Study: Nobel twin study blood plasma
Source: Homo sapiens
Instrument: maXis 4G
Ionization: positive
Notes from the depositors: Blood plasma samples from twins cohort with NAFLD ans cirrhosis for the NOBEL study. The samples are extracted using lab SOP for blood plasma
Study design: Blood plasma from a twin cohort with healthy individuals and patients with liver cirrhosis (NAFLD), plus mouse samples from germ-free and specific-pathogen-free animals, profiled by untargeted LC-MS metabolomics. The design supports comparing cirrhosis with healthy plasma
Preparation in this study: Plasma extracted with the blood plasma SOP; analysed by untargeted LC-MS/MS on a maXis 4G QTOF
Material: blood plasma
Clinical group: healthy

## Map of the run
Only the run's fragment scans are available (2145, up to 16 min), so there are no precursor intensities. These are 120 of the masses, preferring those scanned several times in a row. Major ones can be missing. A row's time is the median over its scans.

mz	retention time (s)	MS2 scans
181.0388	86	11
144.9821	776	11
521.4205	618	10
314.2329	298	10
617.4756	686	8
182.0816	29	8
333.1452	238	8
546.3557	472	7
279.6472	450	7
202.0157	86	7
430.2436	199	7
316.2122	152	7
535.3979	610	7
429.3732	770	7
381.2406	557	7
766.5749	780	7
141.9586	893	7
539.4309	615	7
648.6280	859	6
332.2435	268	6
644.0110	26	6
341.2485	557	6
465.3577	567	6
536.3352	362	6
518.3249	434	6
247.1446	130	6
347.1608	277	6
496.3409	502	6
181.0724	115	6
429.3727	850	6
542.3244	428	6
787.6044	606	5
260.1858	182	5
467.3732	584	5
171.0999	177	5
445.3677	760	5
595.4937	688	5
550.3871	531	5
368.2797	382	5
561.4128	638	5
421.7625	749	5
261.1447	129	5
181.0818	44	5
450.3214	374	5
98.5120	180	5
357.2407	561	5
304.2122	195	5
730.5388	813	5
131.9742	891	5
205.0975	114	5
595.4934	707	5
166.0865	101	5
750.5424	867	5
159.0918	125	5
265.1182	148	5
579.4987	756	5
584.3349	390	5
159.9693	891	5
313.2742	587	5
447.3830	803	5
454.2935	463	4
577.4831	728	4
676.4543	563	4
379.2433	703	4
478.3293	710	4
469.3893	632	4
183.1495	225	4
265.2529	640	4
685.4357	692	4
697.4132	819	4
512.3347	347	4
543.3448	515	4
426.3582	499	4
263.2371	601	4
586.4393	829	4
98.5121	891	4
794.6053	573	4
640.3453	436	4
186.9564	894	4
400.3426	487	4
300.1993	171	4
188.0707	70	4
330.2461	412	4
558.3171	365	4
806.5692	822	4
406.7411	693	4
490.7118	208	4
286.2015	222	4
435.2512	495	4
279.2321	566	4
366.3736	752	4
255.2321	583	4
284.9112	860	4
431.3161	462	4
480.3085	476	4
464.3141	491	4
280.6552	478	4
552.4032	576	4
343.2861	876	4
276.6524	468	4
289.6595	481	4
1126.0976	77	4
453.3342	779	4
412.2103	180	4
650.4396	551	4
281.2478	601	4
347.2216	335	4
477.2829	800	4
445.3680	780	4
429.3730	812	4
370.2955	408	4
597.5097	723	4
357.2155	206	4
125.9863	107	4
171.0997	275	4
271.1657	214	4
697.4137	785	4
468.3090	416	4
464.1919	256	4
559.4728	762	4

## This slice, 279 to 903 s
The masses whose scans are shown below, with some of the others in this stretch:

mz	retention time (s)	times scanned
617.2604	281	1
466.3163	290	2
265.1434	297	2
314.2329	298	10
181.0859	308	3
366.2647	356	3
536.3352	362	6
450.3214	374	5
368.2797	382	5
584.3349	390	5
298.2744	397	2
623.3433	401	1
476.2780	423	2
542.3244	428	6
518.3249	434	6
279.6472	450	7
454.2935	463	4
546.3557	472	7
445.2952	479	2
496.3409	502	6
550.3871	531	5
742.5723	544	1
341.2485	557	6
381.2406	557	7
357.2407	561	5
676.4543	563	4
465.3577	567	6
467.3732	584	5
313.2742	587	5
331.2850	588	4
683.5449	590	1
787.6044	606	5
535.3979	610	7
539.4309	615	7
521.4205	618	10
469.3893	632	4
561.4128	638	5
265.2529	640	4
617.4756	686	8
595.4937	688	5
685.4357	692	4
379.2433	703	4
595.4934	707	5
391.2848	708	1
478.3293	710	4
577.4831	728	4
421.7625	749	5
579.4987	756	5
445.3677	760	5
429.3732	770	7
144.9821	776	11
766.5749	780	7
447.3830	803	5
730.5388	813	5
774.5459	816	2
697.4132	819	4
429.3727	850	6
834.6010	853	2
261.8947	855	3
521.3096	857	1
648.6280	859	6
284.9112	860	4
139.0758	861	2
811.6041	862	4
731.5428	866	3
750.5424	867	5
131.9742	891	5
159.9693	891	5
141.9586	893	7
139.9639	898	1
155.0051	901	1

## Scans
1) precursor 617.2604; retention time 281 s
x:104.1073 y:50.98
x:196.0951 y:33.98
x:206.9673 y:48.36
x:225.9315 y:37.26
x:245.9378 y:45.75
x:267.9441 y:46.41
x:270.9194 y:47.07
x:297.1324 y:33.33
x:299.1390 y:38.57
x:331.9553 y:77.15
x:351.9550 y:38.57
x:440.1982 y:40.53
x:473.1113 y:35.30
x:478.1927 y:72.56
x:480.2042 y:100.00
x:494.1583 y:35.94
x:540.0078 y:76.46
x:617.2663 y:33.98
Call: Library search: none. Formula: undetermined. By mass alone: 104.1073 C5H14NO+.

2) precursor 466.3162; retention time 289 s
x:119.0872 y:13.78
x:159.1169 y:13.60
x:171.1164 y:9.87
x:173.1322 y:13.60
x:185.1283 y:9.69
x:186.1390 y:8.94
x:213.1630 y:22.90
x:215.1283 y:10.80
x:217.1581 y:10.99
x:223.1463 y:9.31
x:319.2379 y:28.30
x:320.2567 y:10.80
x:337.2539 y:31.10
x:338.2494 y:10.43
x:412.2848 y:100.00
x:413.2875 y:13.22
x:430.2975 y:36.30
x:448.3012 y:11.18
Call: Fragment formulas: 412.2848 C26H38NO3+, 213.1630 C16H21+. Composition C26H44NO6+; not identified further.

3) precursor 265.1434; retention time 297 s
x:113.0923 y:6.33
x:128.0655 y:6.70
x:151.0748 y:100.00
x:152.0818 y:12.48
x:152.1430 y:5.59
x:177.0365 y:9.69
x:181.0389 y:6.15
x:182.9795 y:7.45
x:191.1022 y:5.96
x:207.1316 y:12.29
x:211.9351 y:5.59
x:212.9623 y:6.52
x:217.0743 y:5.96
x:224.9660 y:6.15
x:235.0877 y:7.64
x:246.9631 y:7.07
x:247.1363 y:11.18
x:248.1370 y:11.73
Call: Likely formula C15H20O4 ([M+H]+, ion C15H21O4+).
Structure candidates for C15H20O4 [M+H]+, most likely first: Gamma-CEHC, Cc1c(O)cc2c(c1C)OC(C)(CCC(=O)O)CC2: 0.45 | Cc1cc(O)c(C)c2c1OC(C)(CCC(=O)O)CC2: 0.24 | none of these: 0.31

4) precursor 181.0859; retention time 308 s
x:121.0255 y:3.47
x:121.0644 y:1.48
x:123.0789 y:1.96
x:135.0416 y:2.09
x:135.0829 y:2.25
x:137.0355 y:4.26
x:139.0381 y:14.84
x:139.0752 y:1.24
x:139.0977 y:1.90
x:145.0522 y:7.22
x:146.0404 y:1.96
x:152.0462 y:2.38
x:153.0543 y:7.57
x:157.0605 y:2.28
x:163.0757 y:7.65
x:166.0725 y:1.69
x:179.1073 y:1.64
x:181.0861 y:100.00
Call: Fragment formulas: 163.0757 C10H11O2+, 139.0381 C7H7O3+. Composition C10H13O3+; not identified further.

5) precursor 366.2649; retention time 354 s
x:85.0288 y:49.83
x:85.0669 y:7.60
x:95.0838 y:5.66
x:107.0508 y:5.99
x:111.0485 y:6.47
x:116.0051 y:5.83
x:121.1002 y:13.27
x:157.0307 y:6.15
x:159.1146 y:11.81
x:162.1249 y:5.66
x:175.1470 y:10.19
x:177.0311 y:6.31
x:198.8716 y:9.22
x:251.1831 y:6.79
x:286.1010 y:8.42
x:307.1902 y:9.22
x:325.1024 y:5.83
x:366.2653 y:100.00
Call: Peaks explained: 307.1902 C18H27O4+, 85.0288 C4H5O2+. [M+H]+ of CAR 14:3, C21H35NO4 (rule-based lipid annotation).

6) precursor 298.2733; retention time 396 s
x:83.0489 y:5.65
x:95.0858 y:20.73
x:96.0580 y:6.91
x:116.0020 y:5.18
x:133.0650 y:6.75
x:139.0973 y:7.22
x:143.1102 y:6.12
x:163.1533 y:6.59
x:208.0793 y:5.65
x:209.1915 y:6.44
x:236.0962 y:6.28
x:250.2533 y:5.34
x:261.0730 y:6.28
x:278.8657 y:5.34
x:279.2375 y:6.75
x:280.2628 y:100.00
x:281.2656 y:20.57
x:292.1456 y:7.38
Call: Assigned ions: 280.2628 C18H34NO+, 95.0858 C7H11+, 83.0489 C5H7O+. Best ion formula, uncertain: C18H36NO2+.

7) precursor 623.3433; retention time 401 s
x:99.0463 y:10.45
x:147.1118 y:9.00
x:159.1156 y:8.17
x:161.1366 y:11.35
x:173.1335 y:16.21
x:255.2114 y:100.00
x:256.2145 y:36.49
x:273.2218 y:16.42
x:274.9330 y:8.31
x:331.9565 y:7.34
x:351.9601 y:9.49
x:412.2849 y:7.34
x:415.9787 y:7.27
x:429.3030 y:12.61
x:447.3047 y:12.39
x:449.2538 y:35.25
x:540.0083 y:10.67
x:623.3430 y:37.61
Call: Peaks explained: 449.2538 C25H37O7+, 273.2218 C19H29O+, 255.2114 C19H27+. Composition C33H51O11+; not identified further.

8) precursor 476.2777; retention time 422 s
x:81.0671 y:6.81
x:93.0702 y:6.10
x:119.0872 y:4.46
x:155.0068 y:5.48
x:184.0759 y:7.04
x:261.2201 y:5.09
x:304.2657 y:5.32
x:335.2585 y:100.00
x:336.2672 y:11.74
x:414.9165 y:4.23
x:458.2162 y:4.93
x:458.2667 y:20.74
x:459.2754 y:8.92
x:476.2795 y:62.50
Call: Fragment formulas: 458.2667 C23H41NO6P+, 335.2585 C21H35O3+. Composition C23H43NO7P+; not identified further. Class: Glycerophospholipids.

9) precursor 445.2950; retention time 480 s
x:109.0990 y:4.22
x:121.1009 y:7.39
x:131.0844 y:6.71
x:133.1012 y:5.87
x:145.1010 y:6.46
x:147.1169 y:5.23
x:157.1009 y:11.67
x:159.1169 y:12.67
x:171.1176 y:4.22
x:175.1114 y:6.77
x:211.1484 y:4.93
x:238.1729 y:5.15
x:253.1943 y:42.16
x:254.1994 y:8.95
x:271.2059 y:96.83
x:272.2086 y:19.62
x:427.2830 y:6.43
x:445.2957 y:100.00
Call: Peaks explained: 271.2059 C19H27O+, 253.1943 C19H25+. Composition C27H41O5+; not identified further. Class: Steroids and steroid derivatives.

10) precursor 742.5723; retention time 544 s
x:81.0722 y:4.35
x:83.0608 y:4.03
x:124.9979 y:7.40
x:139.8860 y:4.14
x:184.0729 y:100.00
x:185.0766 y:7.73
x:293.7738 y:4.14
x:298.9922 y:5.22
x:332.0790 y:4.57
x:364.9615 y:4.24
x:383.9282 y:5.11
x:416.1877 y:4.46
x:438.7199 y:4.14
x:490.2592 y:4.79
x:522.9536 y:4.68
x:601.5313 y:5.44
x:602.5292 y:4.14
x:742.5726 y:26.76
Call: Peaks explained: 602.5292 C35H73NO4P+, 601.5313 C36H74O4P+. Best ion formula, uncertain: C40H82NNaO7P+.

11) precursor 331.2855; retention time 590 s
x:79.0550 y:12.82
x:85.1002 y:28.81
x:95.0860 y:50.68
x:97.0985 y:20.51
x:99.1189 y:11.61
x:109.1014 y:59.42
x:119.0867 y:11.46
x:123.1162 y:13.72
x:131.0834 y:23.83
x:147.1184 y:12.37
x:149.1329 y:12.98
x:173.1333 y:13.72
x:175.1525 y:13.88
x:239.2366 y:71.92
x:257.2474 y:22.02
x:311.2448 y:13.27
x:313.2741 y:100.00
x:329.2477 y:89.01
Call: Assigned ions: 313.2741 C19H37O3+, 239.2366 C16H31O+, 109.1014 C8H13+. Tentatively the lipid MG 16:0 (C19H38O4, [M+H]+).

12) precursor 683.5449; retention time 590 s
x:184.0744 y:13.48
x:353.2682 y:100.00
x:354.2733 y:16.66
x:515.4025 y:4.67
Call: Comes out with scan 11, and together they fit one molecule, C19H38O4, as [M+H]+ there and [2M+Na]+ here. So this ion is probably C38H76NaO8+.

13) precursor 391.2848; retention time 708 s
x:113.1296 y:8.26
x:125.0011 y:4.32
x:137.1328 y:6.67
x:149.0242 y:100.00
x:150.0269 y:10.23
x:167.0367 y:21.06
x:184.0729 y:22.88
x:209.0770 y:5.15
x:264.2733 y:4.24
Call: Assigned ions: 149.0242 C8H5O3+, 137.1328 C10H17+. Likely formula C24H38O4 ([M+H]+, ion C24H39O4+). Class: Benzene and substituted derivatives.

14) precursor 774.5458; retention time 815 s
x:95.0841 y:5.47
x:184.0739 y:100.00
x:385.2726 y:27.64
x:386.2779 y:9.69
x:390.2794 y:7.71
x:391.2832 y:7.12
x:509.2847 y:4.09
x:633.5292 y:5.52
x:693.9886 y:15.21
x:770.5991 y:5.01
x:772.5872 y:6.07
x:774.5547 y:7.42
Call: Peaks explained: 391.2832 C24H39O4+, 390.2794 C27H36NO+, 184.0739 C5H15NO4P+. Composition C45H77NO7P+; not identified further. Class: Glycerophospholipids.

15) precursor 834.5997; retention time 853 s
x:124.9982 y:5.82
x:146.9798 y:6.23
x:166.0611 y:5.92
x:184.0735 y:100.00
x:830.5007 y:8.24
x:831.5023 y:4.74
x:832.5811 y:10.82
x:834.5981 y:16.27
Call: Likely the lipid PC 40:6 (C48H84NO8P, [M+H]+). This scan alone may not settle the call.

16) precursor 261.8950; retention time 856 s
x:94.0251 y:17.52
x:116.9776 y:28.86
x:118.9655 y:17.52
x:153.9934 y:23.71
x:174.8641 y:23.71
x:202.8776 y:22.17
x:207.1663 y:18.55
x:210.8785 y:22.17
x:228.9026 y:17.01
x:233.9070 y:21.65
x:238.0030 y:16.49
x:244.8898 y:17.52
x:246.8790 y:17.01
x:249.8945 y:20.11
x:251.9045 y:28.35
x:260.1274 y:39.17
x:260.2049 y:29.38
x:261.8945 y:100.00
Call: Reads as inorganic or metal-containing ion.

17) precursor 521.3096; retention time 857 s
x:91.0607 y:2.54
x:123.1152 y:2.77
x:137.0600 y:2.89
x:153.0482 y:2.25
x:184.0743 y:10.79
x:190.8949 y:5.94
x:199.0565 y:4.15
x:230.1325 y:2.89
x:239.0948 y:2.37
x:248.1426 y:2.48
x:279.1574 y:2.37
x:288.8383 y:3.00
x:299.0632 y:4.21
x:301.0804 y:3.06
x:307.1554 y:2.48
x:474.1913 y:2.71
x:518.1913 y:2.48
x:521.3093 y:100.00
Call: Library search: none. Formula: undetermined. By mass alone: 137.0600 C8H9O2+.

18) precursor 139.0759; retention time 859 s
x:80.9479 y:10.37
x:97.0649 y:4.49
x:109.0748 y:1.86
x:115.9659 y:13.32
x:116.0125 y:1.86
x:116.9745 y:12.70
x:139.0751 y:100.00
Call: Best ion formula, uncertain: C8H11O2+. This scan alone may not settle the call.

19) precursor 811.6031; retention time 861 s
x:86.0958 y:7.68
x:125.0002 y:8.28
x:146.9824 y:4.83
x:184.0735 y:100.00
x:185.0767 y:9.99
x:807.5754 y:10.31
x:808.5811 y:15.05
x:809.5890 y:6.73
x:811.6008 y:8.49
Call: Likely the lipid PC 38:4 (C46H84NO8P, [M+H]+). What was isolated is the M+1 isotope of that ion.

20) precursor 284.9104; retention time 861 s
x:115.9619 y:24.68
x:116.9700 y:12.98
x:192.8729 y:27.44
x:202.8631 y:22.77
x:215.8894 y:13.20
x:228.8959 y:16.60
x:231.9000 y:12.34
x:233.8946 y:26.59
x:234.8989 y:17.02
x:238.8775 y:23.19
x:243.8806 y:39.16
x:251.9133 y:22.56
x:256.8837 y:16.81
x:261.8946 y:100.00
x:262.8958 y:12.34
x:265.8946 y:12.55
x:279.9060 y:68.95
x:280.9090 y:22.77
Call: Reads as inorganic or metal-containing ion.

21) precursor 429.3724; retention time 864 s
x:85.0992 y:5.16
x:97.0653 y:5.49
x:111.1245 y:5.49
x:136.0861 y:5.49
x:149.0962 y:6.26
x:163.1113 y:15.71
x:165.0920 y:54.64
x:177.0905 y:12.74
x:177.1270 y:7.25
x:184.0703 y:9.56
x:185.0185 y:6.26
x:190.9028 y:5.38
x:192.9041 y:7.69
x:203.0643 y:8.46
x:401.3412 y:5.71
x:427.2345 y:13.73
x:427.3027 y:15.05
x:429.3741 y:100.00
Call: Best ion formula, uncertain: C29H49O2+. This scan alone may not settle the call.

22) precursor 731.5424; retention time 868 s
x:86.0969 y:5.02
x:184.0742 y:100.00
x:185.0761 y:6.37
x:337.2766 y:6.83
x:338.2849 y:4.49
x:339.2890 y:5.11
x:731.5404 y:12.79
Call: Likely the lipid PC 32:2 (C40H76NO8P, [M+H]+). What was isolated is the M+1 isotope of that ion.

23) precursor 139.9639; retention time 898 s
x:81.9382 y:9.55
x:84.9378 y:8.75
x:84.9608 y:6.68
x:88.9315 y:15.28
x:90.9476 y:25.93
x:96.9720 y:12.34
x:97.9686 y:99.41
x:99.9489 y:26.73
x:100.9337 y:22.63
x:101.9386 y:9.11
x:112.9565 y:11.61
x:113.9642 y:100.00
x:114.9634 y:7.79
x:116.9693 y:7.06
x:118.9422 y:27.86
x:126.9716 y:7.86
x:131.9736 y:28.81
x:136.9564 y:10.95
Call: Reads as inorganic or metal-containing ion.

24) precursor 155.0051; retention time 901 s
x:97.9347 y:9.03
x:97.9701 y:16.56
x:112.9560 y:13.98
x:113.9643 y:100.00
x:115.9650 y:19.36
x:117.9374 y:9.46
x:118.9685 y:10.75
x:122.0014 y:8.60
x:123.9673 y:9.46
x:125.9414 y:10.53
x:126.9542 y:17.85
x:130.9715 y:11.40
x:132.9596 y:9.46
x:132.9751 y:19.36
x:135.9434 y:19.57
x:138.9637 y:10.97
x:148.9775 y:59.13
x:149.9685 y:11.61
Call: Reads as inorganic or metal-containing ion.

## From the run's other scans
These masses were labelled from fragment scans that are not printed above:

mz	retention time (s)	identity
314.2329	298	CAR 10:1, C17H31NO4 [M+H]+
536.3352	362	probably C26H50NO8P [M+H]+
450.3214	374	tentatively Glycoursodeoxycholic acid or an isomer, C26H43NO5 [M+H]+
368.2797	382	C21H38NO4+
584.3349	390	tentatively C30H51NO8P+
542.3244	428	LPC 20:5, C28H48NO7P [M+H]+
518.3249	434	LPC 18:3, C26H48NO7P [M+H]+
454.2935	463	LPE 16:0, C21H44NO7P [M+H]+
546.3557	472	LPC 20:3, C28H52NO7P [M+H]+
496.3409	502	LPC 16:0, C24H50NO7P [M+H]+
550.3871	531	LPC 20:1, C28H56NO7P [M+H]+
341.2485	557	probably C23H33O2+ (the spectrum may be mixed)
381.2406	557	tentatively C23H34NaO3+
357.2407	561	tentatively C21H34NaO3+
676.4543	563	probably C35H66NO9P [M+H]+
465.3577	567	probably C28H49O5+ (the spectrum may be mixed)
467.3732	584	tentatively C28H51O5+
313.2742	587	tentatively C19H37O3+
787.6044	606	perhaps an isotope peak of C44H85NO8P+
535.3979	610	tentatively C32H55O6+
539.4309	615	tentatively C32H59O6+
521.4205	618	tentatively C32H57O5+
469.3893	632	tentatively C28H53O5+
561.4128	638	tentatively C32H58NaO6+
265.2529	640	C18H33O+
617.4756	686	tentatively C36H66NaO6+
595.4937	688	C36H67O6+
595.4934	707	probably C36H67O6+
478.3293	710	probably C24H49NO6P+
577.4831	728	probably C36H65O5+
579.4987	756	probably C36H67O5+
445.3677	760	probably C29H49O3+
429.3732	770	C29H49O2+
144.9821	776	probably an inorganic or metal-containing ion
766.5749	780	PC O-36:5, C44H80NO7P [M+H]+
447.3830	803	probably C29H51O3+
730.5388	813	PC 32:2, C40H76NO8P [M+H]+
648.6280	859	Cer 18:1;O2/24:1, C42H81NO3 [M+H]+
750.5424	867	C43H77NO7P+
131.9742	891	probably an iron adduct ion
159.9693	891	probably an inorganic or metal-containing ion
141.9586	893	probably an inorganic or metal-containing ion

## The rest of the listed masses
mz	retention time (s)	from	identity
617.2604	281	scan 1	unlabelled
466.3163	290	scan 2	C26H44NO6+
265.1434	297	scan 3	probably C15H20O4 [M+H]+
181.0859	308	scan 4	C10H13O3+
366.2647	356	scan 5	CAR 14:3, C21H35NO4 [M+H]+
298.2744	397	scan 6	tentatively C18H36NO2+
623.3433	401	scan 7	C33H51O11+
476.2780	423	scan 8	C23H43NO7P+
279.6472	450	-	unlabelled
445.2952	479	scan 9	C27H41O5+
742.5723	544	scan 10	tentatively C40H82NNaO7P+
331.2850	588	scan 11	tentatively MG 16:0, C19H38O4 [M+H]+
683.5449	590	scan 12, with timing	probably [2M+Na]+ of the molecule that gives 331.2850 (tentatively MG 16:0)
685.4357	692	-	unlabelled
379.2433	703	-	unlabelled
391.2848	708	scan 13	probably C24H38O4 [M+H]+
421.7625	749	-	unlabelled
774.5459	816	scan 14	C45H77NO7P+
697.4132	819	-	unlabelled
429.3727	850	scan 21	tentatively C29H49O2+
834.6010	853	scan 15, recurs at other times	likely PC 40:6, C48H84NO8P [M+H]+ (perhaps background, or a peak's tail)
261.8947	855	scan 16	probably an inorganic or metal-containing ion
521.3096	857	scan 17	unlabelled
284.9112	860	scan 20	probably an inorganic or metal-containing ion
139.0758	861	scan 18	tentatively C8H11O2+
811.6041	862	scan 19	perhaps an isotope peak of C46H85NO8P+
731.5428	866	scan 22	perhaps an isotope peak of C40H77NO8P+
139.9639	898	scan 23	probably an inorganic or metal-containing ion
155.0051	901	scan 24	probably an inorganic or metal-containing ion

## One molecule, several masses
- At 588 s, 2 masses probably come from one molecule, tentatively MG 16:0 (C19H38O4): 331.2850 [M+H]+ and 683.5449 [2M+Na]+.